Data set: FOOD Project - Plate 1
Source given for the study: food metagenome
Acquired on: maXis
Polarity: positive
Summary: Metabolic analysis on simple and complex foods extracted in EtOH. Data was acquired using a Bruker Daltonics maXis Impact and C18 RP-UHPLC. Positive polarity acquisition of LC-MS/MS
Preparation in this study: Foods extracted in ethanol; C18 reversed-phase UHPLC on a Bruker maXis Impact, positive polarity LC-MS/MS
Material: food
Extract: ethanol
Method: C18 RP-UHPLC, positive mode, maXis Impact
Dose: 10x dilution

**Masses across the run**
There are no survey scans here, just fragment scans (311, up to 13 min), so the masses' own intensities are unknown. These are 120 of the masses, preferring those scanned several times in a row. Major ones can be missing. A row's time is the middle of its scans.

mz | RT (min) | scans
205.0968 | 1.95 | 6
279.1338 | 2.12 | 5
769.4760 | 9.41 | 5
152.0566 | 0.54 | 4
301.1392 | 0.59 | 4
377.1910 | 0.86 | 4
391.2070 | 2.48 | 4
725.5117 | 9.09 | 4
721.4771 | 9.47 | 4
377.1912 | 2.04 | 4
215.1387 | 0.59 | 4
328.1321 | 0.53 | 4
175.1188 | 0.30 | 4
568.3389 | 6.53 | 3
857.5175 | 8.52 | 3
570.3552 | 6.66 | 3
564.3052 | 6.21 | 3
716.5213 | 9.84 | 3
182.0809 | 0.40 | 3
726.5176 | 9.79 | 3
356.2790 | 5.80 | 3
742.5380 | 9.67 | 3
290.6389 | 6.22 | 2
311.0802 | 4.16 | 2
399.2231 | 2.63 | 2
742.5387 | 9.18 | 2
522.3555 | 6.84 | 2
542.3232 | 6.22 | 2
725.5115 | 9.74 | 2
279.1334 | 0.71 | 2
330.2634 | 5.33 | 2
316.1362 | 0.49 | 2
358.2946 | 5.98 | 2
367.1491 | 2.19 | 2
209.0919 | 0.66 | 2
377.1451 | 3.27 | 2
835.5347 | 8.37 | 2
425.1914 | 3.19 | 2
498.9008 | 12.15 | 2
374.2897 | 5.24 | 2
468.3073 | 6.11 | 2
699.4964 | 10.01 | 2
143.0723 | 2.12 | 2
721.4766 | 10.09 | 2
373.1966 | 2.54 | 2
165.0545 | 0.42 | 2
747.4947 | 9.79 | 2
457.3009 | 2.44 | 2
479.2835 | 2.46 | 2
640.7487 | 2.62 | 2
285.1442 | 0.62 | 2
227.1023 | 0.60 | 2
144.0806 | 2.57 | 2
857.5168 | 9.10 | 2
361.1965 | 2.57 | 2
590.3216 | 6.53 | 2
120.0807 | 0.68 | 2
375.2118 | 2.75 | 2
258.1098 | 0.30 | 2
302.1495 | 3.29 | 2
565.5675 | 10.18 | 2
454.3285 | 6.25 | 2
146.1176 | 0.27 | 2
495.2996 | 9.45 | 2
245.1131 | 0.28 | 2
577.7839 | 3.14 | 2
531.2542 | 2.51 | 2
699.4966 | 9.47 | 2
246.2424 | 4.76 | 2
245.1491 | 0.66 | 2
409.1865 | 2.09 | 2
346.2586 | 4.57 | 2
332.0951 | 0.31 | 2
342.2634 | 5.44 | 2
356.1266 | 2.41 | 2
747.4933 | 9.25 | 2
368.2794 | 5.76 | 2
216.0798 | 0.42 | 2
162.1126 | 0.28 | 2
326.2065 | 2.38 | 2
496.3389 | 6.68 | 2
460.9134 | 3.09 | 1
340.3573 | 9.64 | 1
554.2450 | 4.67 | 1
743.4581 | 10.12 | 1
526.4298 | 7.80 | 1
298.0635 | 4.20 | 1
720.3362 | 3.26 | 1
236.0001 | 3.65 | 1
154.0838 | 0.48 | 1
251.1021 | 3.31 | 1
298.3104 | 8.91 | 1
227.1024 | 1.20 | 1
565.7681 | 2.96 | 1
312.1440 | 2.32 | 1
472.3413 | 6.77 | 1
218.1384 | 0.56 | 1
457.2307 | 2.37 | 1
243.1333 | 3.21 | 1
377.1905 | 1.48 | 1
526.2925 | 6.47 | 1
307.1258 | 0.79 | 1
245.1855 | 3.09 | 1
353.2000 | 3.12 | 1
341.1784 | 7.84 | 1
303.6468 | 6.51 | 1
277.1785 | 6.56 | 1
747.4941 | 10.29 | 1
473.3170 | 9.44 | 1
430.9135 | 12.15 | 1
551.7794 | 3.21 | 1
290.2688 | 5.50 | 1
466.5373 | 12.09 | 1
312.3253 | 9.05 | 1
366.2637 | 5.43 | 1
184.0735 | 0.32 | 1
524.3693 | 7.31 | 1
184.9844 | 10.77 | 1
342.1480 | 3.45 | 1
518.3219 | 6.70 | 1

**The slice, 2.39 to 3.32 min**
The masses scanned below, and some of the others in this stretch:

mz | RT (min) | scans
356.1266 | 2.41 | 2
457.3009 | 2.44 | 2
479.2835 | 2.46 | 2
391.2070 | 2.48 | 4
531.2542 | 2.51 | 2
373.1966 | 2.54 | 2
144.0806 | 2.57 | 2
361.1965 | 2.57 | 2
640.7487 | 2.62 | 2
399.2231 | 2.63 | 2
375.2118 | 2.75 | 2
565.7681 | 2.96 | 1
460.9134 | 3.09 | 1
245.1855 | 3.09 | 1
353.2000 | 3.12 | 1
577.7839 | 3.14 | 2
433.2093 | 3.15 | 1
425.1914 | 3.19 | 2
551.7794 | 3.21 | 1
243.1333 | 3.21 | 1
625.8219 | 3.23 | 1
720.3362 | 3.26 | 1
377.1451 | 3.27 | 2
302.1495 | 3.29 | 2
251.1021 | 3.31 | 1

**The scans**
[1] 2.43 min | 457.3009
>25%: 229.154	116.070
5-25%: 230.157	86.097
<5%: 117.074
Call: Ion formula C22H41N4O6+; adduct and structure open. (p = 0.98). Class: Carboxylic acids and derivatives.
Assigned peaks: 229.154 = C11H21N2O3+; 116.070 = C5H10NO2+; 86.097 = C5H12N+

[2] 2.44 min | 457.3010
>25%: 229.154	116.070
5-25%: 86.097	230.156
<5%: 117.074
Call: Ion formula C22H41N4O6+; adduct and structure open. (p = 0.98). Class: Carboxylic acids and derivatives.
Assigned peaks: 229.154 = C11H21N2O3+; 116.070 = C5H10NO2+; 86.097 = C5H12N+

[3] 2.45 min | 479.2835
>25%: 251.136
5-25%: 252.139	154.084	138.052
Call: Ion formula C22H40N4NaO6+; adduct and structure open. (p = 0.97).
Assigned peaks: 251.136 = C11H20N2NaO3+; 154.084 = C6H13NNaO2+; 138.052 = C5H9NNaO2+

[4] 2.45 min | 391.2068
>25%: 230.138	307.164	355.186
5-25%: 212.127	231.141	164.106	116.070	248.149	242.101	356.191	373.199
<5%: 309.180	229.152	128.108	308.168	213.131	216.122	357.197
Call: Likely formula C17H30N2O8 ([M+H]+, ion C17H31N2O8+). (p = 0.94).
Assigned peaks: 355.186 = C17H27N2O6+ (2 H2O lost); 309.180 = C16H25N2O4+; 307.164 = C16H23N2O4+; 248.149 = C11H22NO5+; 242.101 = C11H16NO5+; 230.138 = C11H20NO4+; 212.127 = C11H18NO3+; 164.106 = C10H14NO+; 128.108 = C7H14NO+; 116.070 = C5H10NO2+
Structure candidates for C17H30N2O8 [M+H]+, most likely first: 0.17 CC(C)CC(NCC(=O)C(O)C(O)C(O)CO)C(=O)N1CCCC1C(=O)O (in silico); 0.03 CCC(C)C(NCC(=O)C(O)C(O)C(O)CO)C(=O)N1CCCC1C(=O)O (in silico); 0.80 something else

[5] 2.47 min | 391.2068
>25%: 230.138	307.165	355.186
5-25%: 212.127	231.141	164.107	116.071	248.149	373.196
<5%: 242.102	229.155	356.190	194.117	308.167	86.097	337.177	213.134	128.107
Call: Likely formula C17H30N2O8 ([M+H]+, ion C17H31N2O8+). (p = 0.94). Class: Carboxylic acids and derivatives.
Assigned peaks: 373.196 = C17H29N2O7+ (H2O lost); 355.186 = C17H27N2O6+ (2 H2O lost); 307.165 = C16H23N2O4+; 248.149 = C11H22NO5+; 242.102 = C11H16NO5+; 230.138 = C11H20NO4+; 229.155 = C11H21N2O3+; 212.127 = C11H18NO3+; 164.107 = C10H14NO+; 116.071 = C5H10NO2+
Structure candidates for C17H30N2O8 [M+H]+, most likely first: 0.17 CC(C)CC(NCC(=O)C(O)C(O)C(O)CO)C(=O)N1CCCC1C(=O)O (in silico); 0.03 CCC(C)C(NCC(=O)C(O)C(O)C(O)CO)C(=O)N1CCCC1C(=O)O (in silico); 0.80 something else

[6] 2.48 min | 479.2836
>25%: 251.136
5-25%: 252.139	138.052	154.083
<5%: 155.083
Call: Ion formula C22H40N4NaO6+; adduct and structure open. (p = 0.97). Class: Carboxylic acids and derivatives.
Assigned peaks: 251.136 = C11H20N2NaO3+; 154.083 = C3H12N3O4+; 138.052 = C5H9NNaO2+

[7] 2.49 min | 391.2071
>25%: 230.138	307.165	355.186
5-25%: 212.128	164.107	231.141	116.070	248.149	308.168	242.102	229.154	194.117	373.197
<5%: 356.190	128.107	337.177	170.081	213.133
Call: Likely formula C17H30N2O8 ([M+H]+, ion C17H31N2O8+). (p = 0.94). Class: Carboxylic acids and derivatives.
Assigned peaks: 373.197 = C17H29N2O7+ (H2O lost); 355.186 = C17H27N2O6+ (2 H2O lost); 307.165 = C16H23N2O4+; 248.149 = C11H22NO5+; 242.102 = C11H16NO5+; 230.138 = C11H20NO4+; 229.154 = C11H21N2O3+; 212.128 = C11H18NO3+; 194.117 = C11H16NO2+; 164.107 = C10H14NO+; 128.107 = C7H14NO+; 116.070 = C5H10NO2+
Structure candidates for C17H30N2O8 [M+H]+, most likely first: 0.17 CC(C)CC(NCC(=O)C(O)C(O)C(O)CO)C(=O)N1CCCC1C(=O)O (in silico); 0.03 CCC(C)C(NCC(=O)C(O)C(O)C(O)CO)C(=O)N1CCCC1C(=O)O (in silico); 0.80 something else

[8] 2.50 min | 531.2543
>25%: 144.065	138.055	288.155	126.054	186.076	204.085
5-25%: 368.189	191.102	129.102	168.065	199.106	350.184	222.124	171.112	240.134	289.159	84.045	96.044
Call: By mass alone: 171.112 C8H15N2O2+, 168.065 C8H10NO3+, 144.065 C6H10NO3+, 138.055 C7H8NO2+, 129.102 C6H13N2O+, 96.044 C5H6NO+.

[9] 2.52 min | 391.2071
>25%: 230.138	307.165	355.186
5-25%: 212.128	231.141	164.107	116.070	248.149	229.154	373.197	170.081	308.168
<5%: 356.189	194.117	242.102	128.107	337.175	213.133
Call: Likely formula C17H30N2O8 ([M+H]+, ion C17H31N2O8+). (p = 0.94). Class: Carboxylic acids and derivatives.
Assigned peaks: 373.197 = C17H29N2O7+ (H2O lost); 355.186 = C17H27N2O6+ (2 H2O lost); 307.165 = C16H23N2O4+; 248.149 = C11H22NO5+; 242.102 = C11H16NO5+; 230.138 = C11H20NO4+; 229.154 = C11H21N2O3+; 212.128 = C11H18NO3+; 194.117 = C11H16NO2+; 170.081 = C8H12NO3+; 164.107 = C10H14NO+; 128.107 = C7H14NO+; 116.070 = C5H10NO2+
Structure candidates for C17H30N2O8 [M+H]+, most likely first: 0.17 CC(C)CC(NCC(=O)C(O)C(O)C(O)CO)C(=O)N1CCCC1C(=O)O (in silico); 0.03 CCC(C)C(NCC(=O)C(O)C(O)C(O)CO)C(=O)N1CCCC1C(=O)O (in silico); 0.80 something else

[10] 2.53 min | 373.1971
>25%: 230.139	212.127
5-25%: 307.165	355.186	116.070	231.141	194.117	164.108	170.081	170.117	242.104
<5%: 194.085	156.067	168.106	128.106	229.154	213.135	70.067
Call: Elutes with scan 4, and the two masses fit one molecule, C17H30N2O8, as [M+H]+ there and [M+H-H2O]+ here. So this ion is probably C17H29N2O7+.
Assigned peaks: 355.186 = C17H27N2O6+ (H2O lost); 307.165 = C16H23N2O4+; 230.139 = C11H20NO4+; 194.117 = C11H16NO2+; 170.117 = C9H16NO2+; 170.081 = C8H12NO3+; 164.108 = C10H14NO+; 116.070 = C5H10NO2+

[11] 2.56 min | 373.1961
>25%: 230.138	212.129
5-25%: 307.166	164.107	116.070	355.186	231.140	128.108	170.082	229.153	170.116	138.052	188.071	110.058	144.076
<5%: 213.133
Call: Elutes with scan 4, and together they fit one molecule, C17H30N2O8, as [M+H]+ there and [M+H-H2O]+ here. So this ion is probably C17H29N2O7+.
Assigned peaks: 355.186 = C17H27N2O6+ (H2O lost); 230.138 = C11H20NO4+; 188.071 = C11H10NO2+; 170.082 = C8H12NO3+; 164.107 = C10H14NO+; 128.108 = C7H14NO+; 116.070 = C5H10NO2+

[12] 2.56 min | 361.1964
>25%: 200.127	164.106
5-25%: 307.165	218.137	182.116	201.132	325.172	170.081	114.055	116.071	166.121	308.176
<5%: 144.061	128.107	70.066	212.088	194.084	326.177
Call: Tentative composition C16H29N2O7+. (p = 0.88).
Assigned peaks: 307.165 = C16H23N2O4+ (3 H2O lost); 200.127 = C10H18NO3+; 170.081 = C8H12NO3+; 164.106 = C10H14NO+; 128.107 = C7H14NO+; 116.071 = C5H10NO2+; 114.055 = C5H8NO2+

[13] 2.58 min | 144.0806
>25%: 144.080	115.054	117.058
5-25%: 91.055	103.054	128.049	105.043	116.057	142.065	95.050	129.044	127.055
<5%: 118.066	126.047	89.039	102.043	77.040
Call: Ion formula C10H10N+; adduct and structure open. (p = 1.00). Class: Indoles and derivatives.
Assigned peaks: 144.080 = C10H10N+ (precursor); 128.049 = C9H6N+ (CH4 lost); 126.047 = C10H6+•; 118.066 = C8H8N+ (C2H2 lost); 117.058 = C8H7N+•; 115.054 = C9H7+ (CH3N lost); 103.054 = C8H7+ (C2H3N lost); 91.055 = C7H7+ (C3H3N lost); 89.039 = C7H5+ (C3H5N lost)

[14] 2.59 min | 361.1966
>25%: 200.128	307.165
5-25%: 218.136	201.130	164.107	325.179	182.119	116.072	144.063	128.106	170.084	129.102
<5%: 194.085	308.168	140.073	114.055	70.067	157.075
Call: Ion formula C16H29N2O7+; adduct and structure open. (p = 0.93).
Assigned peaks: 307.165 = C16H23N2O4+ (3 H2O lost); 200.128 = C10H18NO3+; 164.107 = C10H14NO+; 129.102 = C6H13N2O+; 128.106 = C7H14NO+; 114.055 = C5H8NO2+

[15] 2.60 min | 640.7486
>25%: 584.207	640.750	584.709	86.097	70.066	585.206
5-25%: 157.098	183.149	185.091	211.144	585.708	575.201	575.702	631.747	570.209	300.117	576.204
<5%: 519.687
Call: By mass alone: 157.098 C7H13N2O2+, 86.097 C5H12N+. Possible markers: 86.097 (leucine or isoleucine immonium).

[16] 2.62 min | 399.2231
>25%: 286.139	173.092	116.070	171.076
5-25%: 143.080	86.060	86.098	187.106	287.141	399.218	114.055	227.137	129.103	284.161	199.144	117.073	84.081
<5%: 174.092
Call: Tentative composition C18H31N4O6+. (p = 0.81).
Assigned peaks: 286.139 = C12H20N3O5+; 284.161 = C13H22N3O4+; 199.144 = C10H19N2O2+; 174.092 = C11H12NO+; 173.092 = C7H13N2O3+; 171.076 = C7H11N2O3+; 116.070 = C5H10NO2+; 114.055 = C5H8NO2+; 86.060 = C4H8NO+; 84.081 = C5H10N+

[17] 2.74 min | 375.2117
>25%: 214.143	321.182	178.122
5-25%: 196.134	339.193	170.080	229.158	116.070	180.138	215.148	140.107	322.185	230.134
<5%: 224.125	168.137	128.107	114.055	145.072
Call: Likely formula C17H30N2O7 ([M+H]+, ion C17H31N2O7+). (p = 0.94). Class: Carboxylic acids and derivatives.
Assigned peaks: 229.158 = C16H21O+; 214.143 = C11H20NO3+; 180.138 = C11H18NO+; 178.122 = C11H16NO+; 170.080 = C8H12NO3+; 140.107 = C8H14NO+; 116.070 = C5H10NO2+

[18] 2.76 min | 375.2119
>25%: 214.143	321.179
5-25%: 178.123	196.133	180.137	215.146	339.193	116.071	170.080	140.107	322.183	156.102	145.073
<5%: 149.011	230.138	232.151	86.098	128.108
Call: Likely formula C17H30N2O7 ([M+H]+, ion C17H31N2O7+). (p = 0.95). Class: Carboxylic acids and derivatives.
Assigned peaks: 321.179 = C17H25N2O4+ (3 H2O lost); 214.143 = C11H20NO3+; 196.133 = C11H18NO2+; 178.123 = C11H16NO+; 170.080 = C8H12NO3+; 156.102 = C8H14NO2+; 140.107 = C8H14NO+; 116.071 = C5H10NO2+

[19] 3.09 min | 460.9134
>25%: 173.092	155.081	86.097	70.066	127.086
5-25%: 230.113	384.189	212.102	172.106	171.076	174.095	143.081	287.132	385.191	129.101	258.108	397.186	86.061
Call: By mass alone: 173.092 C7H13N2O3+, 143.081 C6H11N2O2+, 86.097 C5H12N+. Possible markers: 86.097 (leucine or isoleucine immonium).

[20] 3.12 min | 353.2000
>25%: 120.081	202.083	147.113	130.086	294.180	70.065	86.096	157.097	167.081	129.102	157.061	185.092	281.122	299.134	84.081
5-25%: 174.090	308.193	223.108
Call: By mass alone: 167.081 C8H11N2O2+, 157.097 C7H13N2O2+, 147.113 C6H15N2O2+, 130.086 C6H12NO2+, 129.102 C6H13N2O+, 86.096 C5H12N+, 84.081 C5H10N+, 70.065 C4H8N+. Possible markers: 86.096 (leucine or isoleucine immonium), 84.081 (lysine or pipecolate immonium), 70.065 (proline immonium).

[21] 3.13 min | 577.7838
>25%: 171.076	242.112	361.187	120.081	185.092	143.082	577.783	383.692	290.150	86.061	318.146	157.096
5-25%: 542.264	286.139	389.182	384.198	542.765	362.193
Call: By mass alone: 171.076 C7H11N2O3+, 120.081 C8H10N+. Possible markers: 120.081 (phenylalanine immonium).

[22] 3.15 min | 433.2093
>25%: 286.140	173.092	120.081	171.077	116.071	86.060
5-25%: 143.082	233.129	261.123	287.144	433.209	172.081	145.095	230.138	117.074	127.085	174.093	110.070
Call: Likely formula C21H28N4O6 ([M+H]+, ion C21H29N4O6+). (p = 0.98). Class: Carboxylic acids and derivatives.
Assigned peaks: 433.209 = C21H29N4O6+ (precursor); 286.140 = C12H20N3O5+; 261.123 = C14H17N2O3+; 230.138 = C11H20NO4+; 173.092 = C7H13N2O3+; 171.077 = C7H11N2O3+; 143.082 = C6H11N2O2+; 120.081 = C8H10N+; 116.071 = C5H10NO2+; 110.070 = C5H8N3+; 86.060 = C4H8NO+
Structure candidates for C21H28N4O6 [M+H]+, most likely first: 0.22 NC(Cc1ccccc1)C(=O)N1CC(O)CC1C(=O)NCC(=O)N1CCCC1C(=O)O (in silico); 0.78 something else

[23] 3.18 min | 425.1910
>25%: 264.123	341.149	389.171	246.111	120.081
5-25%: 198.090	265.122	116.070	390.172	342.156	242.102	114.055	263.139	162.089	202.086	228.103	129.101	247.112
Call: Likely formula C20H28N2O8 ([M+H]+, ion C20H29N2O8+). (p = 0.98). Class: Carboxylic acids and derivatives.
Assigned peaks: 389.171 = C20H25N2O6+ (2 H2O lost); 342.156 = C19H22N2O4+•; 341.149 = C19H21N2O4+; 265.122 = C18H17O2+; 264.123 = C14H18NO4+; 263.139 = C14H19N2O3+; 246.111 = C14H16NO3+; 242.102 = C11H16NO5+; 202.086 = C12H12NO2+; 198.090 = C13H12NO+; 120.081 = C8H10N+; 116.070 = C5H10NO2+; 114.055 = C5H8NO2+
Structure candidates for C20H28N2O8 [M+H]+, most likely first: 0.19 O=C(CNC(Cc1ccccc1)C(=O)N1CCCC1C(=O)O)C(O)C(O)C(O)CO (in silico); 0.04 O=C(O)C1CCCN1C(=O)C(Cc1ccccc1)NCC1(O)OC(CO)C(O)C1O (in silico); 0.77 something else

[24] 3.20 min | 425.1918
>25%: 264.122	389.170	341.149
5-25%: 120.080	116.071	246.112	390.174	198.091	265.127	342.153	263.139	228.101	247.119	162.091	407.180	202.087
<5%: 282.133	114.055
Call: Likely formula C20H28N2O8 ([M+H]+, ion C20H29N2O8+). (p = 0.99).
Assigned peaks: 407.180 = C20H27N2O7+ (H2O lost); 389.170 = C20H25N2O6+ (2 H2O lost); 341.149 = C19H21N2O4+; 282.133 = C14H20NO5+; 264.122 = C14H18NO4+; 263.139 = C14H19N2O3+; 246.112 = C14H16NO3+; 228.101 = C14H14NO2+; 198.091 = C13H12NO+; 162.091 = C10H12NO+; 120.080 = C8H10N+; 116.071 = C5H10NO2+; 114.055 = C5H8NO2+
Structure candidates for C20H28N2O8 [M+H]+, most likely first: 0.19 O=C(CNC(Cc1ccccc1)C(=O)N1CCCC1C(=O)O)C(O)C(O)C(O)CO (in silico); 0.04 O=C(O)C1CCCN1C(=O)C(Cc1ccccc1)NCC1(O)OC(CO)C(O)C1O (in silico); 0.77 something else

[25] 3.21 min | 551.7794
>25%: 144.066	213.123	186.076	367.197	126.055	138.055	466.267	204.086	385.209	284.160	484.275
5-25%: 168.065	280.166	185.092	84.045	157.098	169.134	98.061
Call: By mass alone: 144.066 C6H10NO3+, 138.055 C7H8NO2+, 126.055 C6H8NO2+.

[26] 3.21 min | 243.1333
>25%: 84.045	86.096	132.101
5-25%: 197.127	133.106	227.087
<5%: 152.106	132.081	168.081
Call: Ion formula C11H19N2O4+; adduct and structure open. (p = 1.00).
Assigned peaks: 152.106 = C9H14NO+ (C2H5NO3 lost); 132.101 = C6H14NO2+; 86.096 = C5H12N+; 84.045 = C4H6NO+

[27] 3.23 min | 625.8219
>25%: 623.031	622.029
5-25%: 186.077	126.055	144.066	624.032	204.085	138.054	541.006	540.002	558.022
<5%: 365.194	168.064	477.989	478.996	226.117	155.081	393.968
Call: By mass alone: 138.054 C7H8NO2+, 126.055 C6H8NO2+.

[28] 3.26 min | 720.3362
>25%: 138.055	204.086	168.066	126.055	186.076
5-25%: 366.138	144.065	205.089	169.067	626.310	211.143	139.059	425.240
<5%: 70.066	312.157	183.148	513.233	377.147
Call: By mass alone: 168.066 C8H10NO3+, 144.065 C6H10NO3+, 138.055 C7H8NO2+, 126.055 C6H8NO2+.

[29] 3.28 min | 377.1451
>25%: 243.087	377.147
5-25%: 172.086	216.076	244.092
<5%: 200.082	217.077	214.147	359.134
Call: Putatively Riboflavin (C17H20N4O6, [M+H]+): C(O)(CO)C(O)C(O)Cn1c2nc(=O)[nH]c(=O)c-2nc2cc(C)c(C)cc21.
Assigned peaks: 377.147 = C17H21N4O6+ (precursor); 359.134 = C17H19N4O5+ (H2O lost); 243.087 = C12H11N4O2+ (*n1c2nc(=O)[nH]c(=O)c-2nc2cc(C)c(C)cc21); 216.076 = C11H10N3O2+; 200.082 = C11H10N3O+; 172.086 = C10H10N3+

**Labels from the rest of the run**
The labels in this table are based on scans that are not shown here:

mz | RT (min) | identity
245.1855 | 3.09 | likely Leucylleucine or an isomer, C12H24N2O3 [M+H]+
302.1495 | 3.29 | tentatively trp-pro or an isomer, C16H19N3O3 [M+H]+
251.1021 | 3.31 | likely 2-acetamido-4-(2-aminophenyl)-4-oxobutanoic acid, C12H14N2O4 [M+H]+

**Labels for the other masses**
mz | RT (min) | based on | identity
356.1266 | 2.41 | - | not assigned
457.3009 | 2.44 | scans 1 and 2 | C22H41N4O6+
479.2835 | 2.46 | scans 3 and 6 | C22H40N4NaO6+
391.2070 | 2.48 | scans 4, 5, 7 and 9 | probably C17H30N2O8 [M+H]+
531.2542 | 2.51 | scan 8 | not assigned
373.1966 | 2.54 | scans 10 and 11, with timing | probably [M+H-H2O]+ of the molecule that gives 391.2070 (C17H30N2O8)
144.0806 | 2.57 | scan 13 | C10H10N+
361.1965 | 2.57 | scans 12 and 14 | tentatively C16H29N2O7+
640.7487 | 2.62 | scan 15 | not assigned
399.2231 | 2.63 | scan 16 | tentatively C18H31N4O6+
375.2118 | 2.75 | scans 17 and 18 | probably C17H30N2O7 [M+H]+
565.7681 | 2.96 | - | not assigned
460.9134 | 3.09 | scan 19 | not assigned
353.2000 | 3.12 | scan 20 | not assigned
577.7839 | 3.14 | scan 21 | not assigned
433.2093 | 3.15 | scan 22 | probably C21H28N4O6 [M+H]+
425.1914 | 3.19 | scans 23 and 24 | probably C20H28N2O8 [M+H]+
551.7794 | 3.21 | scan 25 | not assigned
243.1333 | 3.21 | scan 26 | C11H19N2O4+
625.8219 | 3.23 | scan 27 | not assigned
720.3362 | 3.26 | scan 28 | not assigned
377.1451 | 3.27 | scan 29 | putatively Riboflavin, C17H20N4O6 [M+H]+

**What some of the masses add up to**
- At 2.48 min, 2 masses probably come from one molecule, C17H30N2O8: 391.2070 [M+H]+ and 373.1966 [M+H-H2O]+.